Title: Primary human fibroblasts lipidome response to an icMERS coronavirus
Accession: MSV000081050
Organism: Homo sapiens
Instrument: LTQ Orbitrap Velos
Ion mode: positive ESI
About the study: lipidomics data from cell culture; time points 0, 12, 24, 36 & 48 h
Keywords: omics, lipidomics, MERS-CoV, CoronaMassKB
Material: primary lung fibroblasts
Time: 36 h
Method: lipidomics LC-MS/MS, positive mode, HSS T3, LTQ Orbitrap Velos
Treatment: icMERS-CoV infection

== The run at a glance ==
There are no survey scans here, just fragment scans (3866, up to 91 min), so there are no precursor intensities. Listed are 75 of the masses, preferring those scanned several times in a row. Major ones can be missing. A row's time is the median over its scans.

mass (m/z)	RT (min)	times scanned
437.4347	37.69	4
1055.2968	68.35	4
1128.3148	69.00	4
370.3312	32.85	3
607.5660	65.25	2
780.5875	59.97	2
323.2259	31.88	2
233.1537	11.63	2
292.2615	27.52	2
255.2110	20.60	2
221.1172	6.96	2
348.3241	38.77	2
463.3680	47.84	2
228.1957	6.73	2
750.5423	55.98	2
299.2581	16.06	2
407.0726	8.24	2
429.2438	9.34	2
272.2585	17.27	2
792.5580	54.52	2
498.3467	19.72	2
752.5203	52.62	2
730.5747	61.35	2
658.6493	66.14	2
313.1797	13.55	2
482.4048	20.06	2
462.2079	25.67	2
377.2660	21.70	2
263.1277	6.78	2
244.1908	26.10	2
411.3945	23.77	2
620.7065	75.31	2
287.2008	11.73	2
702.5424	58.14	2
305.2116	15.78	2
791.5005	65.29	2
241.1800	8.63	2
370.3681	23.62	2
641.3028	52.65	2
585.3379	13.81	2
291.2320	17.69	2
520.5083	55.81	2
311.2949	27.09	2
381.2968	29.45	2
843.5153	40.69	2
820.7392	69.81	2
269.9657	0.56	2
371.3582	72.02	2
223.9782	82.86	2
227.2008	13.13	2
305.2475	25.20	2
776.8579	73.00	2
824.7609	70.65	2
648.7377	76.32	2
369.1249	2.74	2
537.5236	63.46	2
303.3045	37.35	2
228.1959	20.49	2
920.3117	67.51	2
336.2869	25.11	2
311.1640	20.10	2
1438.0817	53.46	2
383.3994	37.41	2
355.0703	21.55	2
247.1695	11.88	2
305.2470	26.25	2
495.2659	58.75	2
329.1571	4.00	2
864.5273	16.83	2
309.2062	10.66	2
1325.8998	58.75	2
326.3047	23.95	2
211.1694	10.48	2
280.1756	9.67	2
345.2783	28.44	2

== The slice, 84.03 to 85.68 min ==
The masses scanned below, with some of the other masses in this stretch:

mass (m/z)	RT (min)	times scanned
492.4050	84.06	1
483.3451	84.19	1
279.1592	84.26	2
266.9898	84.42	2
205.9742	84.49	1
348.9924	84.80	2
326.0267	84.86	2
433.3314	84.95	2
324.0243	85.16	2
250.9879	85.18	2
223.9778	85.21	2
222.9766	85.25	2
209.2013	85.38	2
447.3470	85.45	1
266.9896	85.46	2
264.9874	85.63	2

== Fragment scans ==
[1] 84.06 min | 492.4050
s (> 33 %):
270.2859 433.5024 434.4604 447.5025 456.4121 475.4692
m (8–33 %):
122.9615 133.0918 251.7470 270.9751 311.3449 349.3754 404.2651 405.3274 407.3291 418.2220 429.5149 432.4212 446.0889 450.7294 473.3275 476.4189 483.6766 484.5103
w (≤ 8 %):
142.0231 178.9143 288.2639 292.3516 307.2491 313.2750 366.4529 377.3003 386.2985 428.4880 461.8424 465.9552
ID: Tentative composition C30H54NO4+. Some main peaks are unassigned, so the spectrum may be mixed.

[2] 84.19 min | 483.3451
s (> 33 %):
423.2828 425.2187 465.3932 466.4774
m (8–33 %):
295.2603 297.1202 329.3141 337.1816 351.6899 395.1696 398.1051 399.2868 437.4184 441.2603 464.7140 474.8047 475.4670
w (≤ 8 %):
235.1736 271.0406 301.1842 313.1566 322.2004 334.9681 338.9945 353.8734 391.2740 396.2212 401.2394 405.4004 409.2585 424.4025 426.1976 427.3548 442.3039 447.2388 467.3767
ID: Tentative composition C29H48NaO4+. Another ion of the same compound would help confirm this. Some main peaks are unassigned, so the spectrum may be mixed.

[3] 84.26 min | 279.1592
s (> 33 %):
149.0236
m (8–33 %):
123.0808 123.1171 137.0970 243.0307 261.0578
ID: Likely formula C16H22O4 ([M+H]+, ion C16H23O4+). Likely class: Benzene and substituted derivatives.
Fragment ions: 149.0236 = C8H5O3+ (loss of C8H18O); 137.0970 = C9H13O+ (loss of C7H10O3); 123.1171 = C9H15+ (loss of C7H8O4); 123.0808 = C8H11O+ (loss of C8H12O3)

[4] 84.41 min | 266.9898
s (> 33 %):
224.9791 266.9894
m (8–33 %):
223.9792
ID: Likely inorganic or metal-containing ion.

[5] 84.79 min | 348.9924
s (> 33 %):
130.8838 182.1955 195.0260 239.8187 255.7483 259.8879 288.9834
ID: Likely inorganic or metal-containing ion.

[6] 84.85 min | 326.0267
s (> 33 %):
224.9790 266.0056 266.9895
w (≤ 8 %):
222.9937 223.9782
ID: Mass differences fit C2H4O2 to 266.0056. Formula candidates: C14H7F3NO5+ 0.35.

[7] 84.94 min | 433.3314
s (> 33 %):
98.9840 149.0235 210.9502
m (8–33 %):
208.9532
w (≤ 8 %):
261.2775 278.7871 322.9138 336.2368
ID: Tentative composition C27H45O4+. A better scan would help confirm this. Some main peaks are unassigned, so the spectrum may be mixed.

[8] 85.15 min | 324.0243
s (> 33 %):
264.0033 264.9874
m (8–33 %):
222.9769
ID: Mass differences fit C2H4O2 to 264.0033. Formula candidates: C8H16KNO8P+ 0.44.

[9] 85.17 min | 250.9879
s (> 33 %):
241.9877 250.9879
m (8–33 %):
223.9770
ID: Likely inorganic or metal-containing ion.

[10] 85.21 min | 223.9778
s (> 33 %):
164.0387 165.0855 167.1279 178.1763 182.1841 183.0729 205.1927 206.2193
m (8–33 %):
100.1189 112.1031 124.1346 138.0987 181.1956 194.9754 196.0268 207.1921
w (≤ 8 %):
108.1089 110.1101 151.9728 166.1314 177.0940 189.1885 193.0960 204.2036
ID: Likely inorganic or metal-containing ion. A better scan would help confirm this.

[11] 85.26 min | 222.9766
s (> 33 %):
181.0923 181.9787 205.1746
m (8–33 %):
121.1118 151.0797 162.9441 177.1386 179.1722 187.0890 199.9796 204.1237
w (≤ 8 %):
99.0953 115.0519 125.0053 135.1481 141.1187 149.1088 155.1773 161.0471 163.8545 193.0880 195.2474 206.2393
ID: Likely inorganic or metal-containing ion. A better scan would help confirm this.

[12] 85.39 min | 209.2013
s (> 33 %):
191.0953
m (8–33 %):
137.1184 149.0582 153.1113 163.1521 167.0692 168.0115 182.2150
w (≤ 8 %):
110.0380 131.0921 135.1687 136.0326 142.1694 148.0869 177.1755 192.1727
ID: Ion formula C13H25N2+; adduct and structure open. A better scan would help confirm this. Some main peaks are unassigned, so the spectrum may be mixed.

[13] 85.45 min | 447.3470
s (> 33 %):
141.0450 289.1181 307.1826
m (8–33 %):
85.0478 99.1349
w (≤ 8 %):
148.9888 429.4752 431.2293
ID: Tentative composition C28H47O4+. A better scan would help confirm this. Some main peaks are unassigned, so the spectrum may be mixed.

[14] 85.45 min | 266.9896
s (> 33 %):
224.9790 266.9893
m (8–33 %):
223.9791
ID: Likely inorganic or metal-containing ion.

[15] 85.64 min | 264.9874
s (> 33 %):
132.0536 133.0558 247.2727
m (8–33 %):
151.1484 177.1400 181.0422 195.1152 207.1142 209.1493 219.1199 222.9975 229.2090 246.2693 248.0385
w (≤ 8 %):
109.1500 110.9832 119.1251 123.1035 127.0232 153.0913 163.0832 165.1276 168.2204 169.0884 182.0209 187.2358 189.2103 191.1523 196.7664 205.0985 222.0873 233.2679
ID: Unassigned.

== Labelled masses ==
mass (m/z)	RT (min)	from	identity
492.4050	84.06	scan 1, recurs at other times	tentatively C30H54NO4+ (the spectrum may be mixed) (perhaps background, or a peak's tail)
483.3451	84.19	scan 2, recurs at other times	tentatively C29H48NaO4+ (the spectrum may be mixed) (perhaps background, or a peak's tail)
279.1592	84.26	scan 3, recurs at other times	probably C16H22O4 [M+H]+ (perhaps background, or a peak's tail)
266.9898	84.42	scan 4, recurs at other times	probably an inorganic or metal-containing ion (perhaps background, or a peak's tail)
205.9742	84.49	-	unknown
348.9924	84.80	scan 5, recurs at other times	probably an inorganic or metal-containing ion (perhaps background, or a peak's tail)
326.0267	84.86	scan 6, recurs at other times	unknown (perhaps background, or a peak's tail)
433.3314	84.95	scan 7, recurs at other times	tentatively C27H45O4+ (the spectrum may be mixed) (perhaps background, or a peak's tail)
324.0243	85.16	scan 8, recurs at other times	unknown (perhaps background, or a peak's tail)
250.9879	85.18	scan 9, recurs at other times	probably an inorganic or metal-containing ion (perhaps background, or a peak's tail)
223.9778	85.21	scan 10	probably an inorganic or metal-containing ion
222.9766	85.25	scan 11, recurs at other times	probably an inorganic or metal-containing ion (perhaps background, or a peak's tail)
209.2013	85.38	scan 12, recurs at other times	probably C13H25N2+ (the spectrum may be mixed) (perhaps background, or a peak's tail)
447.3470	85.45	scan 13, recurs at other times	tentatively C28H47O4+ (the spectrum may be mixed) (perhaps background, or a peak's tail)
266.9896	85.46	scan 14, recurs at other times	probably an inorganic or metal-containing ion (perhaps background, or a peak's tail)
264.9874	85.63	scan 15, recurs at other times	unknown (perhaps background, or a peak's tail)